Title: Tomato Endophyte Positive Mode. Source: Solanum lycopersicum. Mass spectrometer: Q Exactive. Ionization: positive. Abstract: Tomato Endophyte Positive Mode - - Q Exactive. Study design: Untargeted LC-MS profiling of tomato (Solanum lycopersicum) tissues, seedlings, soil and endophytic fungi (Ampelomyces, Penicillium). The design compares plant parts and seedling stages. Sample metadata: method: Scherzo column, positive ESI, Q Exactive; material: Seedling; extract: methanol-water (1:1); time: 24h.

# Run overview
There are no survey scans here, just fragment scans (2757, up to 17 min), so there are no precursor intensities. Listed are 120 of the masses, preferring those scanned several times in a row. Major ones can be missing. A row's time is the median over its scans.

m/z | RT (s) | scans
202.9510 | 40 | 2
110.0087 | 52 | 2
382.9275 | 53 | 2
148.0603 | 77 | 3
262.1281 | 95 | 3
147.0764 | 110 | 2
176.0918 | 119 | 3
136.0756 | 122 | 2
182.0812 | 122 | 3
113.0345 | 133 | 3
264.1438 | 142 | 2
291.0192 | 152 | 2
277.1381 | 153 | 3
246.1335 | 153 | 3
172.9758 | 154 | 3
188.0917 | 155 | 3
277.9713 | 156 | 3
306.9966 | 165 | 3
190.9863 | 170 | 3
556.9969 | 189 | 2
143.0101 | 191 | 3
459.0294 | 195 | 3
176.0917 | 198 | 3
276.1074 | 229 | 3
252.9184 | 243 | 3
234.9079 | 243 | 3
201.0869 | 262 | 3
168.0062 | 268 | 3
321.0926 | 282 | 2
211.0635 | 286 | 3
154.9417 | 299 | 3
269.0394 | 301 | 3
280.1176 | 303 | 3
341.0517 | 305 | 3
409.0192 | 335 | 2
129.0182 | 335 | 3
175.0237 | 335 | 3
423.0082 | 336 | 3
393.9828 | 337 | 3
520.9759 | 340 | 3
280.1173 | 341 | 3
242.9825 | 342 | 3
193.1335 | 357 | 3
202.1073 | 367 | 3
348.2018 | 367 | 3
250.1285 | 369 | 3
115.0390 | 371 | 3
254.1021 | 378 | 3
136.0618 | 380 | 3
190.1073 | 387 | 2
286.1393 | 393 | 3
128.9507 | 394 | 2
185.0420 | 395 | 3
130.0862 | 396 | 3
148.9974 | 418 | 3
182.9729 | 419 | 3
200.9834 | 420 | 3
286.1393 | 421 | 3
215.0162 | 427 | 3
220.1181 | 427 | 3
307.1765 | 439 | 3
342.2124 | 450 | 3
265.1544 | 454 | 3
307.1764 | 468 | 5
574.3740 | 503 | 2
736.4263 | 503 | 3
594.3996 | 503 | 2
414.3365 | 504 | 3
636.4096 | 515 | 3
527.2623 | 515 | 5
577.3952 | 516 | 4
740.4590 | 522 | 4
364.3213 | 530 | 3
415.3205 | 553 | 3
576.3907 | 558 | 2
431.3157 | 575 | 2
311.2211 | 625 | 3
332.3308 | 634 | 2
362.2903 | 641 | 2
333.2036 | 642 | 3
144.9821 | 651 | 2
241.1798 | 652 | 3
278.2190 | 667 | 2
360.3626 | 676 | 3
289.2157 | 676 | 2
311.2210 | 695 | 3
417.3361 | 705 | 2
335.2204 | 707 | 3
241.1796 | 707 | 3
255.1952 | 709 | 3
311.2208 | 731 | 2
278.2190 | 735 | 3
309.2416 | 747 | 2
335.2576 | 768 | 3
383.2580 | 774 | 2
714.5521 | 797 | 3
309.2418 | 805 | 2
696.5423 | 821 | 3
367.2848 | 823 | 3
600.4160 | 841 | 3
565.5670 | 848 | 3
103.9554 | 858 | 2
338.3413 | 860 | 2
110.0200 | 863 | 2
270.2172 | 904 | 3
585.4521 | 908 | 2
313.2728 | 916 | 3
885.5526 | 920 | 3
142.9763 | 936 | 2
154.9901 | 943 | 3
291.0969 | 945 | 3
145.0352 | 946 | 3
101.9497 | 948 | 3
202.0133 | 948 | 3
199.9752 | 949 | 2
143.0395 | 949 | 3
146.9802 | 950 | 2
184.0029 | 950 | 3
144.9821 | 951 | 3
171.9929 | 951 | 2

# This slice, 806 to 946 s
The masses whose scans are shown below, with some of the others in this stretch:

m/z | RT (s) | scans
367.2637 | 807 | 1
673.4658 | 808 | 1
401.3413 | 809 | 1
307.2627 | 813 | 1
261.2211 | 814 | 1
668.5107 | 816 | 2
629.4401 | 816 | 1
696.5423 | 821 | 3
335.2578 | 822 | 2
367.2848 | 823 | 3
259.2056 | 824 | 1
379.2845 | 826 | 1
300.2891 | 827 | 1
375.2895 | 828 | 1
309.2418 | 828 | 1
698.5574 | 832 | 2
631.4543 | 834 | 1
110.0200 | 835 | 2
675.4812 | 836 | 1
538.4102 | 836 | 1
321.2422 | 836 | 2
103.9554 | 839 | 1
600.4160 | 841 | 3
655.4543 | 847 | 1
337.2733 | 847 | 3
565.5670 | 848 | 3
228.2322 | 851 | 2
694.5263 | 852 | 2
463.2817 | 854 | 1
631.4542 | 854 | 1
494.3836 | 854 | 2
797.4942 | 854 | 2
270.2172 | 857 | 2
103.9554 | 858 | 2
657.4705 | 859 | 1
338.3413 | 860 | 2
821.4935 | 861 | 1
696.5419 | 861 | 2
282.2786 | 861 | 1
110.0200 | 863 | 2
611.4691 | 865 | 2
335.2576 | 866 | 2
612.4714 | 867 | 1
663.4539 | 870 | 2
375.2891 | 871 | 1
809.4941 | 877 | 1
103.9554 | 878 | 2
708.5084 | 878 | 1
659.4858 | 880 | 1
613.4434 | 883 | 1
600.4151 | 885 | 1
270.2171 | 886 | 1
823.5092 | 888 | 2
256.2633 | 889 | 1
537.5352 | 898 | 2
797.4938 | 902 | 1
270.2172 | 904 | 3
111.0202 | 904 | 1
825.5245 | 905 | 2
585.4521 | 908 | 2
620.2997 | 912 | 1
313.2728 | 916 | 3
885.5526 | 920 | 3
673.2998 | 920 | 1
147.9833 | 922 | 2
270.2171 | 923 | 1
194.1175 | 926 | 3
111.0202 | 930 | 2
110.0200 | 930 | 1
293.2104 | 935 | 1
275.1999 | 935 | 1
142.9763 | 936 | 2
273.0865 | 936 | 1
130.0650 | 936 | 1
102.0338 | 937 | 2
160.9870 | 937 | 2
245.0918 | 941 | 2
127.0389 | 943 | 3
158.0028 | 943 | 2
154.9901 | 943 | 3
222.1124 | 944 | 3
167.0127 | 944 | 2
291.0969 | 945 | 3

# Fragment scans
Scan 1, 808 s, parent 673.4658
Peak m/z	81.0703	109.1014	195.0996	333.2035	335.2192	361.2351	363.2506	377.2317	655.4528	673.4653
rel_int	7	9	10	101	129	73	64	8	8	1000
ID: Tentative composition C40H65O8+. This ion alone may not settle the call.

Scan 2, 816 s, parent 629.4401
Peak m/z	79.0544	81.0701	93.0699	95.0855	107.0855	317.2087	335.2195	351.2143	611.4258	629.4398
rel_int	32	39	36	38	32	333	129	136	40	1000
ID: Ion C36H62NaO7+, likely [M+Na]+ of C36H62O7; structure open.
Assigned peaks: m/z 629.4398 C36H62NaO7+ (precursor); m/z 611.4258 C36H60NaO6+; m/z 351.2143 C18H32NaO5+; m/z 335.2195 C18H32NaO4+; m/z 317.2087 C18H30NaO3+; m/z 107.0855 C8H11+; m/z 95.0855 C7H11+; m/z 93.0699 C7H9+; m/z 81.0701 C6H9+; m/z 79.0544 C6H7+

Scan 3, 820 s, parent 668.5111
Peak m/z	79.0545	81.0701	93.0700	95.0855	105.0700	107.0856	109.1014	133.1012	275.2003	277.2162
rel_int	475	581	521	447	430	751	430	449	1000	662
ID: By mass alone: 133.1012 C10H13+, 109.1014 C8H13+, 107.0856 C8H11+, 105.0700 C8H9+, 95.0855 C7H11+, 93.0700 C7H9+, 81.0701 C6H9+, 79.0545 C6H7+. Ranked ion formulas (unconfirmed): C38H70NO8+ 0.34. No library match.

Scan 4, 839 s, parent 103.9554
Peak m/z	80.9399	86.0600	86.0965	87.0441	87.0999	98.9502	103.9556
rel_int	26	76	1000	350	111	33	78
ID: Formula: undetermined. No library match.

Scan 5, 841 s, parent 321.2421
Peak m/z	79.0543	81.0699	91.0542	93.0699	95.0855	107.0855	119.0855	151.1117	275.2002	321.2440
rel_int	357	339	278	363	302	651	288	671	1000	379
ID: A weak lead: FA 18:4;O ethyl ester, C20H32O3, [M+H]+.
Assigned peaks: m/z 321.2440 C20H33O3+ (precursor); m/z 275.2002 C18H27O2+; m/z 151.1117 C10H15O+; m/z 119.0855 C9H11+; m/z 107.0855 C8H11+; m/z 95.0855 C7H11+; m/z 93.0699 C7H9+; m/z 91.0542 C7H7+; m/z 81.0699 C6H9+; m/z 79.0543 C6H7+

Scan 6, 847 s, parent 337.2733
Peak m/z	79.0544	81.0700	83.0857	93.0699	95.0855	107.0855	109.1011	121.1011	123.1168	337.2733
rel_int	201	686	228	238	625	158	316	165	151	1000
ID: A weak lead: MG 18:2, C21H38O4, [M+H-H2O]+.
Assigned peaks: m/z 337.2733 C21H37O3+ (precursor); m/z 123.1168 C9H15+; m/z 121.1011 C9H13+; m/z 109.1011 C8H13+; m/z 107.0855 C8H11+; m/z 95.0855 C7H11+; m/z 93.0699 C7H9+; m/z 83.0857 C6H11+; m/z 81.0700 C6H9+; m/z 79.0544 C6H7+

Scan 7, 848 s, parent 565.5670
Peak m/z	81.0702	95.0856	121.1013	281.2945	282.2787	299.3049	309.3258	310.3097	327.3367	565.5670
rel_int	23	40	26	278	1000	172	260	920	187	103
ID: [M+H]+ of C36H72N2O2; probably N-[2-(hexadecanoylamino)ethyl]octadecanamide, CCCCCCCCCCCCCCCCCC(=O)NCCNC(=O)CCCCCCCCCCCCCCC or a near isomer. Likely class: Fatty Acyls.
Assigned peaks: m/z 565.5670 C36H73N2O2+ (precursor); m/z 327.3367 C20H43N2O+; m/z 310.3097 C20H40NO+; m/z 309.3258 C20H41N2+; m/z 299.3049 C18H39N2O+; m/z 282.2787 C18H36NO+; m/z 281.2945 C18H37N2+; m/z 95.0856 C7H11+

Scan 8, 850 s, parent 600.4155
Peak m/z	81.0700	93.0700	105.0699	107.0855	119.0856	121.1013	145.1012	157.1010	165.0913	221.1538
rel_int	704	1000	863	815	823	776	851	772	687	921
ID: Tentative composition C40H55O4+. Likely class: Prenol lipids. What was isolated is the M+1 isotope of that ion.

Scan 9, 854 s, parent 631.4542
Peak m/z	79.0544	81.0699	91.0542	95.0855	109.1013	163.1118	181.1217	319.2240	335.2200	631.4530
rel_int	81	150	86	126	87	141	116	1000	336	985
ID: Ion C36H64NaO7+, likely [M+Na]+ of C36H64O7; structure open.
Assigned peaks: m/z 631.4530 C36H64NaO7+ (precursor); m/z 335.2200 C18H32NaO4+; m/z 319.2240 C18H32NaO3+; m/z 181.1217 C11H17O2+; m/z 163.1118 C11H15O+; m/z 109.1013 C8H13+; m/z 95.0855 C7H11+; m/z 91.0542 C7H7+; m/z 81.0699 C6H9+; m/z 79.0544 C6H7+

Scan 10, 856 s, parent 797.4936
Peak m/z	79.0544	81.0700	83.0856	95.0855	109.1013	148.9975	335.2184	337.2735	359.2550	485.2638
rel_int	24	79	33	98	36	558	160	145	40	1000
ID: By mass alone: 95.0855 C7H11+, 81.0700 C6H9+. Formula: undetermined. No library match.

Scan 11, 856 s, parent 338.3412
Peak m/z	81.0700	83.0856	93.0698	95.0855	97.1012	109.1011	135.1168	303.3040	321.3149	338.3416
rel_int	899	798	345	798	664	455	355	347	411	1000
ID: Ion C22H44NO+, likely [M+H]+ of C22H43NO; structure open. Likely class: Fatty Acyls.
Assigned peaks: m/z 338.3416 C22H44NO+ (precursor); m/z 321.3149 C22H41O+; m/z 303.3040 C22H39+; m/z 135.1168 C10H15+; m/z 109.1011 C8H13+; m/z 97.1012 C7H13+; m/z 95.0855 C7H11+; m/z 93.0698 C7H9+; m/z 83.0856 C6H11+; m/z 81.0700 C6H9+

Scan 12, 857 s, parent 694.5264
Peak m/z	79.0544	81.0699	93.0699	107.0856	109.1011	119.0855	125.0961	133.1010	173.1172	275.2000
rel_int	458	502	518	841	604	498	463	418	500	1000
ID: Tentative composition C40H72NO8+. This scan alone may not settle the call.
Assigned peaks: m/z 275.2000 C18H27O2+; m/z 173.1172 C9H17O3+; m/z 133.1010 C10H13+; m/z 125.0961 C8H13O+; m/z 119.0855 C9H11+; m/z 109.1011 C8H13+; m/z 107.0856 C8H11+; m/z 93.0699 C7H9+; m/z 81.0699 C6H9+; m/z 79.0544 C6H7+

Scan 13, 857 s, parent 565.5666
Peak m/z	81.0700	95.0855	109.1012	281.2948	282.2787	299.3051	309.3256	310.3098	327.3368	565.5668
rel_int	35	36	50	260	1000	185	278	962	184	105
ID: [M+H]+ of C36H72N2O2; probably N-[2-(hexadecanoylamino)ethyl]octadecanamide, CCCCCCCCCCCCCCCCCC(=O)NCCNC(=O)CCCCCCCCCCCCCCC or a near isomer. Likely class: Fatty Acyls.
Assigned peaks: m/z 565.5668 C36H73N2O2+ (precursor); m/z 327.3368 C20H43N2O+; m/z 310.3098 C20H40NO+; m/z 309.3256 C20H41N2+; m/z 299.3051 C18H39N2O+; m/z 282.2787 C18H36NO+; m/z 281.2948 C18H37N2+; m/z 109.1012 C8H13+

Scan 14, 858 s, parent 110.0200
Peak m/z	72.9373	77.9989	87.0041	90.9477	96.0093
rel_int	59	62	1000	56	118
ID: Likely inorganic or metal-containing ion.

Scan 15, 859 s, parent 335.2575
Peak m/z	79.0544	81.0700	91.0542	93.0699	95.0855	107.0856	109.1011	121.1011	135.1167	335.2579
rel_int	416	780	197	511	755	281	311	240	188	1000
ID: A weak lead: MG 18:3, C21H36O4, [M+H-H2O]+.
Assigned peaks: m/z 335.2579 C21H35O3+ (precursor); m/z 135.1167 C10H15+; m/z 121.1011 C9H13+; m/z 109.1011 C8H13+; m/z 107.0856 C8H11+; m/z 95.0855 C7H11+; m/z 93.0699 C7H9+; m/z 91.0542 C7H7+; m/z 81.0700 C6H9+; m/z 79.0544 C6H7+

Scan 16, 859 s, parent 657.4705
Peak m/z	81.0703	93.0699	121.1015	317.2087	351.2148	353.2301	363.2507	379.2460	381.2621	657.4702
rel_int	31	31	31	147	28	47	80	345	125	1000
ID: By mass alone: 121.1015 C9H13+, 93.0699 C7H9+, 81.0703 C6H9+. Ranked ion formulas (unconfirmed): C38H66NaO7+ 0.14. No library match.

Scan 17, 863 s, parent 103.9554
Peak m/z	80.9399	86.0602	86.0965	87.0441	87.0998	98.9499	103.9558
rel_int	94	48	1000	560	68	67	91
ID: Formula: undetermined. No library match.

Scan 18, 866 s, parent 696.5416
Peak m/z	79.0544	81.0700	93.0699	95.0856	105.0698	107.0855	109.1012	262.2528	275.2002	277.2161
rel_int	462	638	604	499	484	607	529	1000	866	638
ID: Tentative composition C40H74NO8+. This scan alone may not settle the call.
Assigned peaks: m/z 277.2161 C18H29O2+; m/z 275.2002 C18H27O2+; m/z 262.2528 C18H32N+; m/z 109.1012 C8H13+; m/z 107.0855 C8H11+; m/z 105.0698 C8H9+; m/z 95.0856 C7H11+; m/z 93.0699 C7H9+; m/z 81.0700 C6H9+; m/z 79.0544 C6H7+

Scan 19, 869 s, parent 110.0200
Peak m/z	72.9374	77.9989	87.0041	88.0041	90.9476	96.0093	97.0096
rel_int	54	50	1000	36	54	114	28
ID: Likely inorganic or metal-containing ion.

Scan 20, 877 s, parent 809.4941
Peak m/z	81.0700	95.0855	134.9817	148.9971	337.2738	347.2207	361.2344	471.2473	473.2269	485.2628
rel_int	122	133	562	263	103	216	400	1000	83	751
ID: By mass alone: 95.0855 C7H11+, 81.0700 C6H9+. Formula: undetermined. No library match.

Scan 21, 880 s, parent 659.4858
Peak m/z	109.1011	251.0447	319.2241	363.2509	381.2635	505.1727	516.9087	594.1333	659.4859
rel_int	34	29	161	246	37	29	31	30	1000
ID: By mass alone: 109.1011 C8H13+. Ranked ion formulas (unconfirmed): C38H68NaO7+ 0.23. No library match.

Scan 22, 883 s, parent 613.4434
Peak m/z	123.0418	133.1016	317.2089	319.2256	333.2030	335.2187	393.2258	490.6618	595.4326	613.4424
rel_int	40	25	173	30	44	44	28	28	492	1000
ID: Ion C36H62NaO6+, likely [M+Na]+ of C36H62O6; structure open.
Chance of each structure for C36H62O6 [M+Na]+: CCCCCC1OC1CC=CCCCCCCCC(=O)OOC(=O)CCCCCCCC=CCC1OC1CCCCC (in silico) 0.12; not listed 0.88
Assigned peaks: m/z 613.4424 C36H62NaO6+ (precursor); m/z 595.4326 C36H60NaO5+; m/z 335.2187 C18H32NaO4+; m/z 333.2030 C18H30NaO4+; m/z 317.2089 C18H30NaO3+; m/z 133.1016 C10H13+; m/z 123.0418 C5H8NaO2+

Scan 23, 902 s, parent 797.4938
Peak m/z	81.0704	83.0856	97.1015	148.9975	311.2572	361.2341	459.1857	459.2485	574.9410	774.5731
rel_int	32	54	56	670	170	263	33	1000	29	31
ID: By mass alone: 97.1015 C7H13+, 83.0856 C6H11+. Formula: undetermined. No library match.

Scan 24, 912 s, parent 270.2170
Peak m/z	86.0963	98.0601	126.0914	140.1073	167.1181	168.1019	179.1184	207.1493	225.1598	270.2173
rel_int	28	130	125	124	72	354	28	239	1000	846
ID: Ion C14H28N3O2+, likely [M+H]+ of C14H27N3O2; structure open.
Assigned peaks: m/z 270.2173 C14H28N3O2+ (precursor); m/z 225.1598 C12H21N2O2+; m/z 207.1493 C12H19N2O+; m/z 168.1019 C9H14NO2+; m/z 167.1181 C9H15N2O+; m/z 140.1073 C8H14NO+; m/z 126.0914 C7H12NO+; m/z 98.0601 C5H8NO+

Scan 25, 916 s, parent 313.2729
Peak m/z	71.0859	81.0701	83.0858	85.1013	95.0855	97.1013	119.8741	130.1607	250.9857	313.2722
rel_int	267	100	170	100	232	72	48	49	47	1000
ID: Composition C19H37O3+; not identified further. Likely class: Glycerolipids.
Assigned peaks: m/z 313.2722 C19H37O3+ (precursor); m/z 97.1013 C7H13+; m/z 95.0855 C7H11+; m/z 85.1013 C6H13+; m/z 83.0858 C6H11+; m/z 81.0701 C6H9+; m/z 71.0859 C5H11+

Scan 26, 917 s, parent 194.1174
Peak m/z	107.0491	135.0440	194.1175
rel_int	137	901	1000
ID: Composition C11H16NO2+; not identified further.
Assigned peaks: m/z 194.1175 C11H16NO2+ (precursor); m/z 135.0440 C8H7O2+; m/z 107.0491 C7H7O+

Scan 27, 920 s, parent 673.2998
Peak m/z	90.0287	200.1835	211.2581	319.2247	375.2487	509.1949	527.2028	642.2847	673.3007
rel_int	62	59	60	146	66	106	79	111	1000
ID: Composition C38H42N4NaO6+; not identified further. This ion alone may not settle the call.

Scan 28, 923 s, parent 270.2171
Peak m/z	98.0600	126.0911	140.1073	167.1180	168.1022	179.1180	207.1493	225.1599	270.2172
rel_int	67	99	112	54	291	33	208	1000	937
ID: Ion C14H28N3O2+, likely [M+H]+ of C14H27N3O2; structure open.
Assigned peaks: m/z 270.2172 C14H28N3O2+ (precursor); m/z 225.1599 C12H21N2O2+; m/z 207.1493 C12H19N2O+; m/z 168.1022 C9H14NO2+; m/z 167.1180 C9H15N2O+; m/z 140.1073 C8H14NO+; m/z 126.0911 C7H12NO+; m/z 98.0600 C5H8NO+

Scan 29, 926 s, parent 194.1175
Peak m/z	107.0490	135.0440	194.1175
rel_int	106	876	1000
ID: Composition C11H16NO2+; not identified further.
Assigned peaks: m/z 194.1175 C11H16NO2+ (precursor); m/z 135.0440 C8H7O2+; m/z 107.0490 C7H7O+

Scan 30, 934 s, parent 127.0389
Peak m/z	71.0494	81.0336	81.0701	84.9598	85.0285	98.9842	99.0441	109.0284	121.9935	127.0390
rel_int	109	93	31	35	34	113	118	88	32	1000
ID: Composition C6H7O3+; not identified further.
Assigned peaks: m/z 127.0390 C6H7O3+ (precursor); m/z 109.0284 C6H5O2+; m/z 99.0441 C5H7O2+; m/z 85.0285 C4H5O2+; m/z 81.0336 C5H5O+; m/z 71.0494 C4H7O+

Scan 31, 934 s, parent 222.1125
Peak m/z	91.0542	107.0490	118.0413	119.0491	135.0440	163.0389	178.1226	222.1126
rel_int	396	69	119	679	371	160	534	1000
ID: Composition C12H16NO3+; not identified further.
Assigned peaks: m/z 222.1126 C12H16NO3+ (precursor); m/z 178.1226 C11H16NO+; m/z 163.0389 C9H7O3+; m/z 135.0440 C8H7O2+; m/z 119.0491 C8H7O+; m/z 118.0413 C8H6O+•; m/z 107.0490 C7H7O+; m/z 91.0542 C7H7+

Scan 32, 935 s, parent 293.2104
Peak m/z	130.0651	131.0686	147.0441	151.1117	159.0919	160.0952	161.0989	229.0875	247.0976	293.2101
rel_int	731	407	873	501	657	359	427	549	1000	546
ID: Composition C18H29O3+; not identified further. Some main peaks are unassigned, so the spectrum may be mixed.

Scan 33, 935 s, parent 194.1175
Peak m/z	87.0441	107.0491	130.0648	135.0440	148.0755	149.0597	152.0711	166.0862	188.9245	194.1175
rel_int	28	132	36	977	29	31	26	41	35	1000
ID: Composition C11H16NO2+; not identified further.
Assigned peaks: m/z 194.1175 C11H16NO2+ (precursor); m/z 166.0862 C9H12NO2+; m/z 135.0440 C8H7O2+; m/z 107.0491 C7H7O+

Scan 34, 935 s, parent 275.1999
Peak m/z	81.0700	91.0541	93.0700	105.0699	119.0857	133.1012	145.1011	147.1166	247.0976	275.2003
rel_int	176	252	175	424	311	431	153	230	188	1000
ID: Composition C18H27O2+; not identified further. Likely class: Fatty Acyls.
Assigned peaks: m/z 275.2003 C18H27O2+ (precursor); m/z 147.1166 C11H15+; m/z 145.1011 C11H13+; m/z 133.1012 C10H13+; m/z 119.0857 C9H11+; m/z 105.0699 C8H9+; m/z 93.0700 C7H9+; m/z 91.0541 C7H7+; m/z 81.0700 C6H9+

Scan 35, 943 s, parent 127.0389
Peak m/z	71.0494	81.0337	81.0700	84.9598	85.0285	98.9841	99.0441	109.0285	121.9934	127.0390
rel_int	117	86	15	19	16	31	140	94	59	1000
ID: Composition C6H7O3+; not identified further.
Assigned peaks: m/z 127.0390 C6H7O3+ (precursor); m/z 109.0285 C6H5O2+; m/z 99.0441 C5H7O2+; m/z 85.0285 C4H5O2+; m/z 81.0337 C5H5O+; m/z 71.0494 C4H7O+

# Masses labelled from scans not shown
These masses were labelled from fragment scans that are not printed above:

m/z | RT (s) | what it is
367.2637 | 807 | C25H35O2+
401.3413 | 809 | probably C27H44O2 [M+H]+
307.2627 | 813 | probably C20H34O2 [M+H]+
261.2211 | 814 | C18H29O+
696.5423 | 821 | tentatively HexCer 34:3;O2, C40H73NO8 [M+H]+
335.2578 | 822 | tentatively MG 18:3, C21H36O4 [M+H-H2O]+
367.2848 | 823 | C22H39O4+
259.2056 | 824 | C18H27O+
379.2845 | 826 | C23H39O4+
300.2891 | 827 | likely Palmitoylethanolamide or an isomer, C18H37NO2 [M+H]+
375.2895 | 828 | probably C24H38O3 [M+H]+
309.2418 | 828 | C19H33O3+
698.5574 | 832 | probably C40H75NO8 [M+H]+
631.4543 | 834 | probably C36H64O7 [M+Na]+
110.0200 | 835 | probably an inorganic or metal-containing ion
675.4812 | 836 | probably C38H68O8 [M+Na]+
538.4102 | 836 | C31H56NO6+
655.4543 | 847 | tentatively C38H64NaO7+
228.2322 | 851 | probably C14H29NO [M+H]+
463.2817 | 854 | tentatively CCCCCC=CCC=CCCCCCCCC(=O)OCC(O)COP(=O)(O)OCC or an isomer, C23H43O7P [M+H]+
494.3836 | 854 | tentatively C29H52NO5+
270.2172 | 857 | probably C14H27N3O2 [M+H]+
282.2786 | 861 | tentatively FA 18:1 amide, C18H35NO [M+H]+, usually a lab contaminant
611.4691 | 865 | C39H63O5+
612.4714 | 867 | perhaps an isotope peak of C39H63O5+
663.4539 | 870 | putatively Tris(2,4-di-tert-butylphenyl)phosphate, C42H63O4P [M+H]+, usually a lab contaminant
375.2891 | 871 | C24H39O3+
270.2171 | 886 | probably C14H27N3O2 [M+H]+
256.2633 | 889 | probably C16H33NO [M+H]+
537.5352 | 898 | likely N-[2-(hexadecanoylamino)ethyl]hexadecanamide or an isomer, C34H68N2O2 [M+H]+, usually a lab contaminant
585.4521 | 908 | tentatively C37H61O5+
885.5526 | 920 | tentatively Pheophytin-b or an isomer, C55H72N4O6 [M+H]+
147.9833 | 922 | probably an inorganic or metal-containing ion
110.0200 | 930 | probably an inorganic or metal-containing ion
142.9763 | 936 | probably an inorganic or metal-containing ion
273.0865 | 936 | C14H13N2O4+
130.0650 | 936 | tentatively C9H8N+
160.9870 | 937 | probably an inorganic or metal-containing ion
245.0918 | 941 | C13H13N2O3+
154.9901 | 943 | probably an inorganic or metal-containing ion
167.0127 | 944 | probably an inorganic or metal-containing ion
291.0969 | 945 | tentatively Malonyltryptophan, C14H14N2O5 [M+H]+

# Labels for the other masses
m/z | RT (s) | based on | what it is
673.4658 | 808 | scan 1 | tentatively C40H65O8+
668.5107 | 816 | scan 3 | no label
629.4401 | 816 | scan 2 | probably C36H62O7 [M+Na]+
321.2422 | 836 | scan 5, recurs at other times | tentatively FA 18:4;O ethyl ester, C20H32O3 [M+H]+ (perhaps background, or a peak's tail)
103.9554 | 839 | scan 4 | no label
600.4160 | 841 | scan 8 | perhaps an isotope peak of C40H55O4+
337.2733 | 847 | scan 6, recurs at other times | tentatively MG 18:2, C21H38O4 [M+H-H2O]+ (perhaps background, or a peak's tail)
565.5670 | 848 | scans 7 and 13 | likely N-[2-(hexadecanoylamino)ethyl]octadecanamide or an isomer, C36H72N2O2 [M+H]+, usually a lab contaminant
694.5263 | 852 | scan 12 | tentatively C40H72NO8+
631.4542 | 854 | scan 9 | probably C36H64O7 [M+Na]+
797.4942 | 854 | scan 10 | no label
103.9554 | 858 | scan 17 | no label
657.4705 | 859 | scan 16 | no label
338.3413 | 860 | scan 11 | probably C22H43NO [M+H]+
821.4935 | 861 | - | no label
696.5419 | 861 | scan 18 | tentatively C40H74NO8+
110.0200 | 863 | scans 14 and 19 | probably an inorganic or metal-containing ion
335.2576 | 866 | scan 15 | tentatively MG 18:3, C21H36O4 [M+H-H2O]+
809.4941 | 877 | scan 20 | no label
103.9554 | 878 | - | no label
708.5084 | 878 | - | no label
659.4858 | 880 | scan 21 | no label
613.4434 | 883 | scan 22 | probably C36H62O6 [M+Na]+
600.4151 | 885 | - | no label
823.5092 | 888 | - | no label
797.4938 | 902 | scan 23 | no label
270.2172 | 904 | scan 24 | probably C14H27N3O2 [M+H]+
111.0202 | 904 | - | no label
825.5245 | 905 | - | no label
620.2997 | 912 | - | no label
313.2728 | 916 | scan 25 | C19H37O3+
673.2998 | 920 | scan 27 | probably C38H42N4NaO6+
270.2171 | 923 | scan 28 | probably C14H27N3O2 [M+H]+
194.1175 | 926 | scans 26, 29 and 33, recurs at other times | C11H16NO2+ (perhaps background, or a peak's tail)
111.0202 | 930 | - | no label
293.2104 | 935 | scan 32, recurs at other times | probably C18H29O3+ (the spectrum may be mixed) (perhaps background, or a peak's tail)
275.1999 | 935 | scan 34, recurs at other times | C18H27O2+ (perhaps background, or a peak's tail)
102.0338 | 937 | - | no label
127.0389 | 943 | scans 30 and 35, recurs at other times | C6H7O3+ (perhaps background, or a peak's tail)
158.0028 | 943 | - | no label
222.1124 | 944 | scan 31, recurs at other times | C12H16NO3+ (perhaps background, or a peak's tail)